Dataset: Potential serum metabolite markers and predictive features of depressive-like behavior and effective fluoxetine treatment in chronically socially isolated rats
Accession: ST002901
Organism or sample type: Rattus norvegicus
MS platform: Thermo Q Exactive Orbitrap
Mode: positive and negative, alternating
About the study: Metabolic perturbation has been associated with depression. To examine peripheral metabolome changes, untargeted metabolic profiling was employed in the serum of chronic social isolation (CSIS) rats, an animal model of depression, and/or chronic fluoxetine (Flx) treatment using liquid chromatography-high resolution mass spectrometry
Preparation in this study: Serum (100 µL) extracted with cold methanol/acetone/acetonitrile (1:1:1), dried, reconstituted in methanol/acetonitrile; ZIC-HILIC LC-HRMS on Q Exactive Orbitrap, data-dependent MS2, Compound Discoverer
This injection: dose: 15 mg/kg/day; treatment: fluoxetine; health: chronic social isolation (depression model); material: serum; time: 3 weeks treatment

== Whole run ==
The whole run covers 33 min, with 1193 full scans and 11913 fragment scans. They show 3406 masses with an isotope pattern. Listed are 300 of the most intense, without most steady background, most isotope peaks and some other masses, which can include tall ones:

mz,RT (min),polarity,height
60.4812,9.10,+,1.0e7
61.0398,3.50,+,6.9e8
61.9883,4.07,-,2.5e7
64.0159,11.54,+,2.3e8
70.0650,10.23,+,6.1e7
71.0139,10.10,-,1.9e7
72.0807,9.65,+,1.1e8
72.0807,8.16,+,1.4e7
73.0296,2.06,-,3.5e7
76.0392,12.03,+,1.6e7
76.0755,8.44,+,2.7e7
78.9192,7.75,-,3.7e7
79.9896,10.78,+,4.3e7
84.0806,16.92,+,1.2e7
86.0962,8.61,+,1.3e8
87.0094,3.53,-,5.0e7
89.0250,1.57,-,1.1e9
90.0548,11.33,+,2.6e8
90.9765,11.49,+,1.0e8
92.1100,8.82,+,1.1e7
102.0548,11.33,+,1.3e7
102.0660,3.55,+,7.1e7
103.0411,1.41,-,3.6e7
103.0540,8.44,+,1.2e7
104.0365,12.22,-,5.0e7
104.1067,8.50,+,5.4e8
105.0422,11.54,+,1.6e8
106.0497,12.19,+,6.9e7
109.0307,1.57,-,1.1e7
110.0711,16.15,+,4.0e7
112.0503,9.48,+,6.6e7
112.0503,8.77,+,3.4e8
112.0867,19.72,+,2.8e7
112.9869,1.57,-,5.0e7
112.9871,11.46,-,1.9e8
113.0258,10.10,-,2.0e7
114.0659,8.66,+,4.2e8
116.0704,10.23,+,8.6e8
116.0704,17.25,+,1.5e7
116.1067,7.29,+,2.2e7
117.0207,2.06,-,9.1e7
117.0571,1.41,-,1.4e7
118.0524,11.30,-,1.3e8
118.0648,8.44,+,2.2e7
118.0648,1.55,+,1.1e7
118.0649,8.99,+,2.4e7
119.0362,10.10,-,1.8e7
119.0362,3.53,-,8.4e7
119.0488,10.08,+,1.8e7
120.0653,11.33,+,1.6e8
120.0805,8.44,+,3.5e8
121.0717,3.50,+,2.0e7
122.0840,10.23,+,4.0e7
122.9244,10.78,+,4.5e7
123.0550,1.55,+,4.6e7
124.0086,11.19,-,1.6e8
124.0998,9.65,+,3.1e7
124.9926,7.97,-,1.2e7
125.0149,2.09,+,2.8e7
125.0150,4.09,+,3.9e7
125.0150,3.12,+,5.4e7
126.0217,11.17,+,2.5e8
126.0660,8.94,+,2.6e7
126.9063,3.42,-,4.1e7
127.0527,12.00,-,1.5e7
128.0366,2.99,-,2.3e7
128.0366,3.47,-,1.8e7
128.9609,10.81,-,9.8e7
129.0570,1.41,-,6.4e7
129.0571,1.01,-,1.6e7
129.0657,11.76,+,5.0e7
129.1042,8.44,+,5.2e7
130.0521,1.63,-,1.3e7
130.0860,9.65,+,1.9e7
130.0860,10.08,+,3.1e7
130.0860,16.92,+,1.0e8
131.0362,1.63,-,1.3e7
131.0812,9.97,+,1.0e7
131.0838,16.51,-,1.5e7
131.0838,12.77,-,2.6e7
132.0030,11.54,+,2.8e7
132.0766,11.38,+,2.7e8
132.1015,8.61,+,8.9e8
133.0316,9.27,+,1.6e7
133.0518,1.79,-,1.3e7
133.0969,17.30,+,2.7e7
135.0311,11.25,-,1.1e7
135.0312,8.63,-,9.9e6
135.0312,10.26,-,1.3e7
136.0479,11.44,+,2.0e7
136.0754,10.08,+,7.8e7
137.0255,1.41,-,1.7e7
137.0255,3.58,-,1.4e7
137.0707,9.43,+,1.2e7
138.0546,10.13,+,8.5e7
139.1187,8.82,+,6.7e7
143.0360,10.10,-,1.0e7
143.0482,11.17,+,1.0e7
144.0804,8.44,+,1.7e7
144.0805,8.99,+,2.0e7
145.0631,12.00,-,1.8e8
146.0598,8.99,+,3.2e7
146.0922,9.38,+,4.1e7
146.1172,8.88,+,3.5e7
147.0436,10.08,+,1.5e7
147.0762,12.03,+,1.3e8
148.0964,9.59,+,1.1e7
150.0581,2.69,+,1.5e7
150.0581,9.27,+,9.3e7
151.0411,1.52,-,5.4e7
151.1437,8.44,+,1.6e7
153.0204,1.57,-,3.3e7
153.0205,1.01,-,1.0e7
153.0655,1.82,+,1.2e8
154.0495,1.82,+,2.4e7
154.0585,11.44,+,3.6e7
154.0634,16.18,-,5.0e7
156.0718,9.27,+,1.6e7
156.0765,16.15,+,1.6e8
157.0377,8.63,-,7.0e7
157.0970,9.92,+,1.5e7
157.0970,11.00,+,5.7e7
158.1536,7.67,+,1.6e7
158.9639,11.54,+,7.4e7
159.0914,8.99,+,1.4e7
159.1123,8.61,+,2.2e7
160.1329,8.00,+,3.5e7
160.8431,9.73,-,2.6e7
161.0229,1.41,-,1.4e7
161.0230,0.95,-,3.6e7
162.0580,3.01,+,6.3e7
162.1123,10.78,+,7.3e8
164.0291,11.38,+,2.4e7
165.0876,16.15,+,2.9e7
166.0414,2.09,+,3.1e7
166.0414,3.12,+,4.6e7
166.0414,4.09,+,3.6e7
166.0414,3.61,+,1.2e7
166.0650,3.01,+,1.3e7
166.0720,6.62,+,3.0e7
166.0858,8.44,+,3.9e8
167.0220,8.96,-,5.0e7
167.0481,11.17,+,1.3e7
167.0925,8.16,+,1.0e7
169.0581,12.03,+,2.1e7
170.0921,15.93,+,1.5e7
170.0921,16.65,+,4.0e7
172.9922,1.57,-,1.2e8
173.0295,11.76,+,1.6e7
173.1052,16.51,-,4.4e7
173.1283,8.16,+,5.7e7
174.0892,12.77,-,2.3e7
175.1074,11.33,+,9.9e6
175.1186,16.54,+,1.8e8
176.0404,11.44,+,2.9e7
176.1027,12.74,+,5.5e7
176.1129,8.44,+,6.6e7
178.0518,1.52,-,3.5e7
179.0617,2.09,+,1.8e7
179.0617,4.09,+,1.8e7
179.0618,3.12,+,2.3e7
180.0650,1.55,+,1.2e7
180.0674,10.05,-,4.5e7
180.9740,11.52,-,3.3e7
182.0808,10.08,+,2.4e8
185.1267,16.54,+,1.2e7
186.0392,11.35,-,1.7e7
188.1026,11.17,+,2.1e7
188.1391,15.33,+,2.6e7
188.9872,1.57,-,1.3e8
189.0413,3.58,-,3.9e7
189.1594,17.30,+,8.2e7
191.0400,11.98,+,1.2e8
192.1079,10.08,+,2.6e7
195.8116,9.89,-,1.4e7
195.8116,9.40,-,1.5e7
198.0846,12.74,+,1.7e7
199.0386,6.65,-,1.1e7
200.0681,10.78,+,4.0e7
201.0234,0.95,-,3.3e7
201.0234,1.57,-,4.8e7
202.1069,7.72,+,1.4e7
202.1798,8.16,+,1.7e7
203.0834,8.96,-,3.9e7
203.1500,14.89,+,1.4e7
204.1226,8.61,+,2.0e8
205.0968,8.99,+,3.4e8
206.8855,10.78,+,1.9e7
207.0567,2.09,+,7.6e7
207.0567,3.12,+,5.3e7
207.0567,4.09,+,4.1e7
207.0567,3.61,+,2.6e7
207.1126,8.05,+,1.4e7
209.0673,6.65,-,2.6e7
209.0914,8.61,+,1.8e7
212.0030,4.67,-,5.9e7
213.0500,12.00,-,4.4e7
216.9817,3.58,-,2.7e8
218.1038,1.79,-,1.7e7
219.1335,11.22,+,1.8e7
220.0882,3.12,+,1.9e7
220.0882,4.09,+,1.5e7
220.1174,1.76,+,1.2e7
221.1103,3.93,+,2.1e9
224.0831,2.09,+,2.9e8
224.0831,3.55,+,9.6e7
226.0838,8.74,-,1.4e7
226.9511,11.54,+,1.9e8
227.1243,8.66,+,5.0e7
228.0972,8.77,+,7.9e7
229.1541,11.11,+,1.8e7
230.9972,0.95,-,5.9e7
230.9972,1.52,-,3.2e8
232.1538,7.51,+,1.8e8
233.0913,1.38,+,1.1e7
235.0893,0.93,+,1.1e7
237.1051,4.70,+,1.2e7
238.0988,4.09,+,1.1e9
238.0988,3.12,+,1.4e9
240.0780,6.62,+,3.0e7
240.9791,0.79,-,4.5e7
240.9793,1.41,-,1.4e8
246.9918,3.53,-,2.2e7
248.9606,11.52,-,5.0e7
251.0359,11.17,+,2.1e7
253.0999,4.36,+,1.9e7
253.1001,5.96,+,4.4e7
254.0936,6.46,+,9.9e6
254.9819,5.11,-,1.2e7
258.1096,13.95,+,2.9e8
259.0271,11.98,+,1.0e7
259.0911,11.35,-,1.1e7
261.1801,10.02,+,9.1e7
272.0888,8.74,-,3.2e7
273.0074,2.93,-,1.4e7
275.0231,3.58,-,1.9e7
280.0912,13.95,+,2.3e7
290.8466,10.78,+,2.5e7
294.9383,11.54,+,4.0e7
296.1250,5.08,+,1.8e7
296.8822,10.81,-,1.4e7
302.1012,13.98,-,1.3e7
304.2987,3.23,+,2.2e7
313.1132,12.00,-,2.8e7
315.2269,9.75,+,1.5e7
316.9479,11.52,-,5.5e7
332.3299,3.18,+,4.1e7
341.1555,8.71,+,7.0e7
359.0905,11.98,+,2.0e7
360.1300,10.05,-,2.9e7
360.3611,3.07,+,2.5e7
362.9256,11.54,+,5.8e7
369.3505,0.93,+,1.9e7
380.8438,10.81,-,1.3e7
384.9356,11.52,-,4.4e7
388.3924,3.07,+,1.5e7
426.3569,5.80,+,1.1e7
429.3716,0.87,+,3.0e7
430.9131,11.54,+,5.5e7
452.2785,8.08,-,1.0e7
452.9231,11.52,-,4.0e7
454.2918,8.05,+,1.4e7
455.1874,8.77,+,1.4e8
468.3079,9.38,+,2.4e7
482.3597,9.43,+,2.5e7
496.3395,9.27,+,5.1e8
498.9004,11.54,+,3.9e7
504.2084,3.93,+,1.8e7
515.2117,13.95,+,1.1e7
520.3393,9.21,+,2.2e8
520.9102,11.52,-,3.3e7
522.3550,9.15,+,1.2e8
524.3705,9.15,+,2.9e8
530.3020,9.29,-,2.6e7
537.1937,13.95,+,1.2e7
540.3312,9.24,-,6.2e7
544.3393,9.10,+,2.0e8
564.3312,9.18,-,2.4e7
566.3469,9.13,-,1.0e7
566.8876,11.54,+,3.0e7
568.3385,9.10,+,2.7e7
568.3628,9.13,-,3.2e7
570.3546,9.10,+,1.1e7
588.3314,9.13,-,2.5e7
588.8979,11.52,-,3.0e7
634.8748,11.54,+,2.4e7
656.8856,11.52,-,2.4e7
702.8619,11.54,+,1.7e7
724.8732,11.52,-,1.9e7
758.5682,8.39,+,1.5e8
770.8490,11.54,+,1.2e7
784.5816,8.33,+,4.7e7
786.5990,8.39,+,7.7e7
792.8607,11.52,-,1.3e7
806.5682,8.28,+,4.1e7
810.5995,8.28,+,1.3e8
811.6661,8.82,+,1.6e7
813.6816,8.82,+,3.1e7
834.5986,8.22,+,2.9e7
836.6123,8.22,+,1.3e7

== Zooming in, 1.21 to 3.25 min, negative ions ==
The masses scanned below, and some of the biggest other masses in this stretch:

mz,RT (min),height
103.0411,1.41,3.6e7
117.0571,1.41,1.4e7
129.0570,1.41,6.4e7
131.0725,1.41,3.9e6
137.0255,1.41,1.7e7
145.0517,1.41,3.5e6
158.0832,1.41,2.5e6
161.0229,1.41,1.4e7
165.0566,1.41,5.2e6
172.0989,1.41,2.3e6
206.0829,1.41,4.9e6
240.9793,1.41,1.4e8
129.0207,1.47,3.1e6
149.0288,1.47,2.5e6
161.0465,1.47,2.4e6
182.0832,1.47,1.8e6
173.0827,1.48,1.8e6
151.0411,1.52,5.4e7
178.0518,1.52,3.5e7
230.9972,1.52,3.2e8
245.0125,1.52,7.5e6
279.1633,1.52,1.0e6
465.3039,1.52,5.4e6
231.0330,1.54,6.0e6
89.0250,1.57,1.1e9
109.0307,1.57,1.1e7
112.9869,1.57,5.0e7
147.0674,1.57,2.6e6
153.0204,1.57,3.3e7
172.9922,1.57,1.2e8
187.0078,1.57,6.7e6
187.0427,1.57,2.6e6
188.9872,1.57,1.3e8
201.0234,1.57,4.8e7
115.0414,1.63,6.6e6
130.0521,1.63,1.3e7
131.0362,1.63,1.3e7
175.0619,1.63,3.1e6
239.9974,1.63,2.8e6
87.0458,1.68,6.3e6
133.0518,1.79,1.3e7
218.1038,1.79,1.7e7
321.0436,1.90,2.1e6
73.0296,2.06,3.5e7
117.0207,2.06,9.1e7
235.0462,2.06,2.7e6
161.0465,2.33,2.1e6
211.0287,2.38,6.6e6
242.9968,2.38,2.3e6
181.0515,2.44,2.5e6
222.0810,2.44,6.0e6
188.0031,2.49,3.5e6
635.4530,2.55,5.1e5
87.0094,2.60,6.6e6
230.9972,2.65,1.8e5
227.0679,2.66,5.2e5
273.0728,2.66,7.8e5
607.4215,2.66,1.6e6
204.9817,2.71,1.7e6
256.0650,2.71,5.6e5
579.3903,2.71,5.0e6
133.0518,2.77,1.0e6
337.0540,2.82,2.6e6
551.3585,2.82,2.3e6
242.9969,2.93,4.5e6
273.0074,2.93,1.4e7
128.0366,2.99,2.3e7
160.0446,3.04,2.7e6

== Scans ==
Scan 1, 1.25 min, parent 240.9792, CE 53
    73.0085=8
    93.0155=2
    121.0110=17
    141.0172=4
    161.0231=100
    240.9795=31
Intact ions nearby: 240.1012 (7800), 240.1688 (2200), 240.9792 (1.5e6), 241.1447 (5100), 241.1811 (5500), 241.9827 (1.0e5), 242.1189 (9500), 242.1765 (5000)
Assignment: C7H4F3O4S-; most likely C7H5F3O4S as [M-H]-. No structure assigned.
Peak formulas, by exact mass:
- 121.0110: C4H3F2O2-
- 161.0231: C7H4F3O- loss of SO3
- 240.9795: precursor

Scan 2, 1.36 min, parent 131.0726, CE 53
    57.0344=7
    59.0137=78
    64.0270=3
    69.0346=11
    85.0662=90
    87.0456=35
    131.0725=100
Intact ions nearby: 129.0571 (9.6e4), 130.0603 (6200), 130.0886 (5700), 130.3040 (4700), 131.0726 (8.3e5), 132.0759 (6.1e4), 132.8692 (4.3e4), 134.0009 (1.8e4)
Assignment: Unknown.

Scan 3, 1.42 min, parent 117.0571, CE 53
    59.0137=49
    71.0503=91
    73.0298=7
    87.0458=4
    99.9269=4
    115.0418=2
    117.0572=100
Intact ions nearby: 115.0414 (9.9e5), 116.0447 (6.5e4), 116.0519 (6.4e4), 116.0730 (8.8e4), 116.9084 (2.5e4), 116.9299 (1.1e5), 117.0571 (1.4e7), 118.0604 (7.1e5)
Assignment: Not annotated.

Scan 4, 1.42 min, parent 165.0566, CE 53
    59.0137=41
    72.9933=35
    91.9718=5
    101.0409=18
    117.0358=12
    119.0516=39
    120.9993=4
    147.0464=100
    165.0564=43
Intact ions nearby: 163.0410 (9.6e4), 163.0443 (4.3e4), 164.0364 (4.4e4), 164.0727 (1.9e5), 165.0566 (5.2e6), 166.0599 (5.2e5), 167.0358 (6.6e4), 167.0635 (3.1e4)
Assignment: Neutral losses: H2O to 147.0464, CH2O2 to 119.0516, CH2O2 + H2O to 101.0409.

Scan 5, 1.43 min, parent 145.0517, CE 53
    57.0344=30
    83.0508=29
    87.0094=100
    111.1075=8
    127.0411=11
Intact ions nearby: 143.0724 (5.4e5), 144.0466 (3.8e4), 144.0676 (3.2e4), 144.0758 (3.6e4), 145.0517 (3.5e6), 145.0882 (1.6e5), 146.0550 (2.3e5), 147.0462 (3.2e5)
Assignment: Best ion formula, uncertain: C6H9O4-.
Peak formulas, by exact mass:
- 57.0344: C3H5O- loss of C3H4O3
- 83.0508: C5H7O- loss of CH2O3
- 87.0094: C3H3O3- loss of C3H6O
- 127.0411: C6H7O3- loss of H2O

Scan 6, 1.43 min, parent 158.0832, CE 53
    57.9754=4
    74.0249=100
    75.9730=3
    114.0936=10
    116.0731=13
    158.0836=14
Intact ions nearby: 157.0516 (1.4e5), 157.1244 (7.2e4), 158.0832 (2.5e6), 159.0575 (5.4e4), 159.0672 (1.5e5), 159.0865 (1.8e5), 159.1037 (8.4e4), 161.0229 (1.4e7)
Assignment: Neutral losses: C2H2O to 116.0731.

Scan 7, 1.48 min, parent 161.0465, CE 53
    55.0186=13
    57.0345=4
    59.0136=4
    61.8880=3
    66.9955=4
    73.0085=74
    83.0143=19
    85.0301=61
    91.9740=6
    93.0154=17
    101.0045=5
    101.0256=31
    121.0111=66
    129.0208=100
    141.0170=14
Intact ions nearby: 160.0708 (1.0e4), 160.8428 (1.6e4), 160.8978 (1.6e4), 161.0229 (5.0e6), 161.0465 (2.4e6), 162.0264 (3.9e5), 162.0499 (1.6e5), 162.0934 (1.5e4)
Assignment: Best ion formula, uncertain: C7H5N4O-. This scan alone may not settle the call. The spectrum may be mixed.

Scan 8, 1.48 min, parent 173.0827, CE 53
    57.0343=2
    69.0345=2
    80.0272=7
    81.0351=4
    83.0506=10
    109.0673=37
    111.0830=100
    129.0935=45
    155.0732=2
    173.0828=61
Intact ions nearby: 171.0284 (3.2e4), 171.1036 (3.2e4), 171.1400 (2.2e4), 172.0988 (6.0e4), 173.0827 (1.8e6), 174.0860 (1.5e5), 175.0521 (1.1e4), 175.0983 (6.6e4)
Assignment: Neutral losses: CO2 to 129.0935, CH2O2 + H2O to 109.0673.

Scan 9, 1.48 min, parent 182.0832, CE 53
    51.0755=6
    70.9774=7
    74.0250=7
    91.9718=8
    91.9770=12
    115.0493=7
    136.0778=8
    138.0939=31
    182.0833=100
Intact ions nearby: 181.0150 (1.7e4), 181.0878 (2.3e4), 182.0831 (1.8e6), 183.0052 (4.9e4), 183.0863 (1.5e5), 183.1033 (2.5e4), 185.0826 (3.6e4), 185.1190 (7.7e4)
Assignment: Neutral losses: CO2 to 138.0939, CH2O2 to 136.0778.

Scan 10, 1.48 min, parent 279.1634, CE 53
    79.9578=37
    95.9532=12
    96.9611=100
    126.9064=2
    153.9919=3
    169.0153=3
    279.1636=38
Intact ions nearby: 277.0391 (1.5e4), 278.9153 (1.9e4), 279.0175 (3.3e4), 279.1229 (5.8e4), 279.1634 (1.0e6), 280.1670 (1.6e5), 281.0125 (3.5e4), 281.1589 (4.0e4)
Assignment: Probably not a sample metabolite as such: calcium adduct ion, CaC15H27O2-.

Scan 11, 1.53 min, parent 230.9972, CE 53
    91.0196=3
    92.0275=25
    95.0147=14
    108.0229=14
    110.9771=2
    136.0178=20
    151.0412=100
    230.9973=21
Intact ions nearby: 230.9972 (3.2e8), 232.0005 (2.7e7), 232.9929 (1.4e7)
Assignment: Best ion formula, uncertain: C8H7O6S-.
Peak formulas, by exact mass:
- 92.0275: C6H4O-•
- 95.0147: C5H3O2-
- 108.0229: C6H4O2-•
- 136.0178: C7H4O3-•
- 151.0412: C8H7O3- loss of SO3
- 230.9973: precursor
Ranked candidates for C8H8O6S [M-H]-:
- methyl-4-hydroxybenzoate O-sulfate, COC(=O)c1ccc(OS(=O)(=O)O)cc1 (0.22)
- Vanillin-4-sulfate, COc1cc(C=O)ccc1OS(=O)(=O)O (0.04)
- not listed (0.74)

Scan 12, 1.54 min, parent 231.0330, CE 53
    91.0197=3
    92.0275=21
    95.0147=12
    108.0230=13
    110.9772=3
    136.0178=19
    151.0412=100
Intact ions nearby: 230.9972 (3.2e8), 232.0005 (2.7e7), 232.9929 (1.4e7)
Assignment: Best ion formula, uncertain: C9H11O5S-. The spectrum may be mixed.
Peak formulas, by exact mass:
- 92.0275: C6H4O-•
- 95.0147: C5H3O2-
- 108.0230: C6H4O2-•
- 136.0178: C7H4O3-•
- 151.0412: C8H7O3- loss of CH4O2S

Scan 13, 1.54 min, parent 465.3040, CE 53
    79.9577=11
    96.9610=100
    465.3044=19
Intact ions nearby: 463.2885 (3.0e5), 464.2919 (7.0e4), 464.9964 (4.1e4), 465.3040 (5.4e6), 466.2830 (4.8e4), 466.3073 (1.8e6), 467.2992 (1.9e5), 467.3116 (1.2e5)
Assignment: [M-H]- of C27H46O4S; probably cholesterol sulfate, CC(C)CCCC(C)C1CCC2C3CC=C4CC(OS(=O)(=O)O)CCC4(C)C3CCC12C or a near isomer.
Peak formulas, by exact mass:
- 96.9610: HO4S-
- 465.3044: precursor
Ranked candidates for C27H46O4S [M-H]-:
- cholesterol sulfate, CC(C)CCCC(C)C1CCC2C3CC=C4CC(OS(=O)(=O)O)CCC4(C)C3CCC12C (0.26)
- not listed (0.74)

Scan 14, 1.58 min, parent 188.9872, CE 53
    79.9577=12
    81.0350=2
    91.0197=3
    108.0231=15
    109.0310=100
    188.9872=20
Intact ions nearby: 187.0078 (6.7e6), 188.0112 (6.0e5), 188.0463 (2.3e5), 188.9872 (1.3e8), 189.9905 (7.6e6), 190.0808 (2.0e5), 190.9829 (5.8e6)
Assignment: C6H5O5S-; most likely C6H6O5S as [M-H]-. No structure assigned.

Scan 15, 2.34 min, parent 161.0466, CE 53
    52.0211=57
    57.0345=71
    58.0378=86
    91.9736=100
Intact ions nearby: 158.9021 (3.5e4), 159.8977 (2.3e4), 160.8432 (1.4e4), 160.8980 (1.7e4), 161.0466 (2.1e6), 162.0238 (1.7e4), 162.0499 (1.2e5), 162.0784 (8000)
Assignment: Best ion formula, uncertain: C7H5N4O-. This scan alone may not settle the call. Much of the strong signal is not assigned to this ion.

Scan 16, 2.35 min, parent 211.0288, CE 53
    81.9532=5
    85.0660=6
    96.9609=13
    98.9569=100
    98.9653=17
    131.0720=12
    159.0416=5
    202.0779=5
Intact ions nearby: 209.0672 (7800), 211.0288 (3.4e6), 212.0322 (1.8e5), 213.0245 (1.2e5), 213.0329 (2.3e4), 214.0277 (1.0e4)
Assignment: Likely inorganic or metal-containing ion.

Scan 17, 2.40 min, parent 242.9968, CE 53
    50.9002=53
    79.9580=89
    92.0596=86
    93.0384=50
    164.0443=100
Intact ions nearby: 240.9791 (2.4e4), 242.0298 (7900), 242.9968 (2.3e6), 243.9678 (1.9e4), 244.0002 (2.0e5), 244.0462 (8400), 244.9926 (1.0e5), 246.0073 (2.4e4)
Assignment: The ion is C9H7O6S-. This scan alone may not settle the call. Much of the strong signal is not assigned to this ion.

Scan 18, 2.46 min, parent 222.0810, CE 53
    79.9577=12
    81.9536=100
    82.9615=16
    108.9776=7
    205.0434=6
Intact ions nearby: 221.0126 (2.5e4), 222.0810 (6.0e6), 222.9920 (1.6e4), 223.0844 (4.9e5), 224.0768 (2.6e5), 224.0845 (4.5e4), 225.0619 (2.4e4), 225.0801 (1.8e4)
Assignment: Best ion formula, uncertain: C8H16NO4S-. This scan alone may not settle the call. Much of the strong signal is not assigned to this ion.

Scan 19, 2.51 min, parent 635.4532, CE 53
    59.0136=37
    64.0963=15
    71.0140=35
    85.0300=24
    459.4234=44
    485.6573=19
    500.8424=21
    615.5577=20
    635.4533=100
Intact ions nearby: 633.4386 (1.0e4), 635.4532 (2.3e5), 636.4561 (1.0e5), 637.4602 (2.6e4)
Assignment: C37H63O8-; most likely C37H64O8 as [M-H]-. No structure assigned.
Peak formulas, by exact mass:
- 59.0136: C2H3O2-
- 71.0140: C3H3O2-
- 85.0300: C4H5O2-
- 459.4234: C31H55O2-
- 635.4533: precursor
Ranked candidates for C37H64O8 [M-H]-:
- CCCCCCCCCCCCCCCCCCCCCCCCCc1cc(O)cc(OC2OC(C(=O)O)C(O)C(O)C2O)c1 (in silico) (0.22)
- not listed (0.78)

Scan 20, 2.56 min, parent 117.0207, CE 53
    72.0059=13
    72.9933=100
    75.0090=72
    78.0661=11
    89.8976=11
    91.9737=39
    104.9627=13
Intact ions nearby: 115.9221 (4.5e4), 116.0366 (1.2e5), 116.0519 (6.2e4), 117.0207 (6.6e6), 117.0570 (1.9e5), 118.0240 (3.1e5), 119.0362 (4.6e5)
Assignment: Not annotated.

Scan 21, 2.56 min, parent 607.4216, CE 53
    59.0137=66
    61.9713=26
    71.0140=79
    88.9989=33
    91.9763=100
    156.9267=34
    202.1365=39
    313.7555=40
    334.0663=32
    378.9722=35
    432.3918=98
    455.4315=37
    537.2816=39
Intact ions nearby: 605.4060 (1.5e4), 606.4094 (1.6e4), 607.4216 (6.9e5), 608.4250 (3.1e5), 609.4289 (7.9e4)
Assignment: Best ion formula, uncertain: C35H59O8-. This scan alone may not settle the call. Much of the strong signal is not assigned to this ion.

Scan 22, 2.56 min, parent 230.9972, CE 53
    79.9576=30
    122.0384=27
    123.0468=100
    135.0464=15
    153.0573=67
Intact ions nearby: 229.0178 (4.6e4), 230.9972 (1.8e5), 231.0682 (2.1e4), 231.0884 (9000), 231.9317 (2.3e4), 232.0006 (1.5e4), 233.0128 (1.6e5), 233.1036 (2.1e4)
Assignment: The ion is C8H7O6S-. This scan alone may not settle the call. Much of the strong signal is not assigned to this ion.

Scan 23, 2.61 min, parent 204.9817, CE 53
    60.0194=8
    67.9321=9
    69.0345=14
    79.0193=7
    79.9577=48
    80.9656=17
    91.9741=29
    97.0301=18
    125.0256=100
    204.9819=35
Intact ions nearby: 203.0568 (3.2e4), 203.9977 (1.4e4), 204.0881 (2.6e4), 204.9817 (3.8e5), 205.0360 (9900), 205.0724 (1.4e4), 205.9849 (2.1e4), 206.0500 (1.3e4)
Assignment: Best ion formula, uncertain: C6H5O6S-.
Peak formulas, by exact mass:
- 69.0345: C4H5O-
- 79.0193: C5H3O-
- 80.9656: HO3S-
- 97.0301: C5H5O2-
- 125.0256: C6H5O3- loss of SO3
- 204.9819: precursor

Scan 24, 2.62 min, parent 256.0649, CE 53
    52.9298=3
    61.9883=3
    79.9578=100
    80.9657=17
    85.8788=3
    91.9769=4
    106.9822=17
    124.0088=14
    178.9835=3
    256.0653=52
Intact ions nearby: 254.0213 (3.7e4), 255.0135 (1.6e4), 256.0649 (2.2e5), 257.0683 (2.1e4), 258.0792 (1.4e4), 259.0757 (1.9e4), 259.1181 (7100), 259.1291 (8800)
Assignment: Probably not a sample metabolite as such: calcium adduct ion, CaC13H14NO2-.

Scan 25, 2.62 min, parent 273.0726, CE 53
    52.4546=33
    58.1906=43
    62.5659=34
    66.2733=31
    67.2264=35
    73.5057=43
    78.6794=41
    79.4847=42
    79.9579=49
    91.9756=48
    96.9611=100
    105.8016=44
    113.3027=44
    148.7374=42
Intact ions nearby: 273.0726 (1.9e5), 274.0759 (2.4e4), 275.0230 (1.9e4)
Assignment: The ion is C10H13N2O7-. Another ion of the same compound would help confirm this. Much of the strong signal is not assigned to this ion.

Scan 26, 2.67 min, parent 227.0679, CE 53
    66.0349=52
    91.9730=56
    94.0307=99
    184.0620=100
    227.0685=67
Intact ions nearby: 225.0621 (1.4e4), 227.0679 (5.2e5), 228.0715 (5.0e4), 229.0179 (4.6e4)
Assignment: Tentatively deoxyuridine, O=c1ccn(C2CC(O)C(CO)O2)c(=O)[nH]1 or a related isomer (C9H12N2O5, [M-H]-).
Peak formulas, by exact mass:
- 66.0349: C4H4N-
- 94.0307: C5H4NO-
- 184.0620: C8H10NO4- loss of HNCO
- 227.0685: precursor
Ranked candidates for C9H12N2O5 [M-H]-:
- deoxyuridine, O=c1ccn(C2CC(O)C(CO)O2)c(=O)[nH]1 (0.26)
- O=c1ccn(C2COC(CO)C2O)c(=O)[nH]1 (0.04)
- not listed (0.70)

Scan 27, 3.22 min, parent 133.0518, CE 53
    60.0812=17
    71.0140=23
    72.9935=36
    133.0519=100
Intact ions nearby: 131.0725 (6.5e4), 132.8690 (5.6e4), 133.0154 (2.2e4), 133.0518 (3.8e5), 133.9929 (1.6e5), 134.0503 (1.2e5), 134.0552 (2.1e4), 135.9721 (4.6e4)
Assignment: Best ion formula, uncertain: C6H5N4-.

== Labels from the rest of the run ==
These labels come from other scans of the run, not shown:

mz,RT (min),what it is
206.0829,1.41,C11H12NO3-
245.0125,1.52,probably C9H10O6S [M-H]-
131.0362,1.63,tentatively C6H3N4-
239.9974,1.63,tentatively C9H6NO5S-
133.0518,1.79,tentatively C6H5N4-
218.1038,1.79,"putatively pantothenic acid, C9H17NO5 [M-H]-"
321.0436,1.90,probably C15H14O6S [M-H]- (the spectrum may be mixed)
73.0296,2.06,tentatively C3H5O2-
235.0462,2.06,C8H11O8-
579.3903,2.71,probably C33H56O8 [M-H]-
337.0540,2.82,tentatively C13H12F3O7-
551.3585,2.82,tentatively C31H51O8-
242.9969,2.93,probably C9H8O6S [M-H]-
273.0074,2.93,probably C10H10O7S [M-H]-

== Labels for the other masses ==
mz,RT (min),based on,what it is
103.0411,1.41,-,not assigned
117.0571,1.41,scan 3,not assigned
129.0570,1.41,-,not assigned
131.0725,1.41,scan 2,not assigned
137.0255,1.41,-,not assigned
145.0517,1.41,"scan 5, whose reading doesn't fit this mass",not assigned
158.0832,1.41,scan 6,not assigned
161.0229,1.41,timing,probably an in-source fragment of the molecule that gives 240.9793 (C7H5F3O4S)
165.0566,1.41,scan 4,not assigned
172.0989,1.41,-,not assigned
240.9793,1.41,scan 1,probably C7H5F3O4S [M-H]-
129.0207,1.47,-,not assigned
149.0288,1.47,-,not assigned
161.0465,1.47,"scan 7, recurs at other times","tentatively C7H5N4O- (the spectrum may be mixed) (perhaps background, or a peak's tail)"
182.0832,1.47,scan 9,not assigned
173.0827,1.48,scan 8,not assigned
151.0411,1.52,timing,probably an in-source fragment of the molecule that gives 230.9972 (tentatively C8H7O6S-)
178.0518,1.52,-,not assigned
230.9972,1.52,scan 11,tentatively C8H7O6S-
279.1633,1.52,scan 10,probably a calcium adduct ion
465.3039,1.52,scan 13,"likely cholesterol sulfate or an isomer, C27H46O4S [M-H]-"
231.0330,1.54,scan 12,tentatively C9H11O5S- (the spectrum may be mixed)
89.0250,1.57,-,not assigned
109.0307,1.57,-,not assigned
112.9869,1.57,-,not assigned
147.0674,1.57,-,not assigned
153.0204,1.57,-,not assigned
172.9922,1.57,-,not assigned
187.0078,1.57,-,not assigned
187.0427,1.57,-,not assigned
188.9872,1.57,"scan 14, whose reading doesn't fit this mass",not assigned
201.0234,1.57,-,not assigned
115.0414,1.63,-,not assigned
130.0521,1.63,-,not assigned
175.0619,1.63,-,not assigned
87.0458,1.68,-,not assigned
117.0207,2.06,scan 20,not assigned
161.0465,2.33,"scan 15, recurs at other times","tentatively C7H5N4O- (the spectrum may be mixed) (perhaps background, or a peak's tail)"
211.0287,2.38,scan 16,probably an inorganic or metal-containing ion
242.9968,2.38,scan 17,probably C9H7O6S- (the spectrum may be mixed)
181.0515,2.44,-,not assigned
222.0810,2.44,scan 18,tentatively C8H16NO4S- (the spectrum may be mixed)
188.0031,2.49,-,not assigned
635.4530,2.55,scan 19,probably C37H64O8 [M-H]-
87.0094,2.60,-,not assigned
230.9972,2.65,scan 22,probably C8H7O6S- (the spectrum may be mixed)
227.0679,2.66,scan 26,"tentatively deoxyuridine or an isomer, C9H12N2O5 [M-H]-"
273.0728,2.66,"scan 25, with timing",probably [M+HCOO]- of the molecule that gives 227.0679 (tentatively deoxyuridine or an isomer)
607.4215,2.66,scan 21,tentatively C35H59O8- (the spectrum may be mixed)
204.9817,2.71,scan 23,tentatively C6H5O6S-
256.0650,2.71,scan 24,probably a calcium adduct ion
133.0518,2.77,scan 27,tentatively C6H5N4-
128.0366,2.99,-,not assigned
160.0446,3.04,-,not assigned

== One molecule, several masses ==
- At 1.41 min, 2 masses probably come from one molecule, C7H5F3O4S: 240.9793 [M-H]- and 161.0229 fragment.
- At 2.66 min, 2 masses probably come from one molecule, tentatively deoxyuridine or an isomer (C9H12N2O5): 227.0679 [M-H]- and 273.0728 [M+HCOO]-.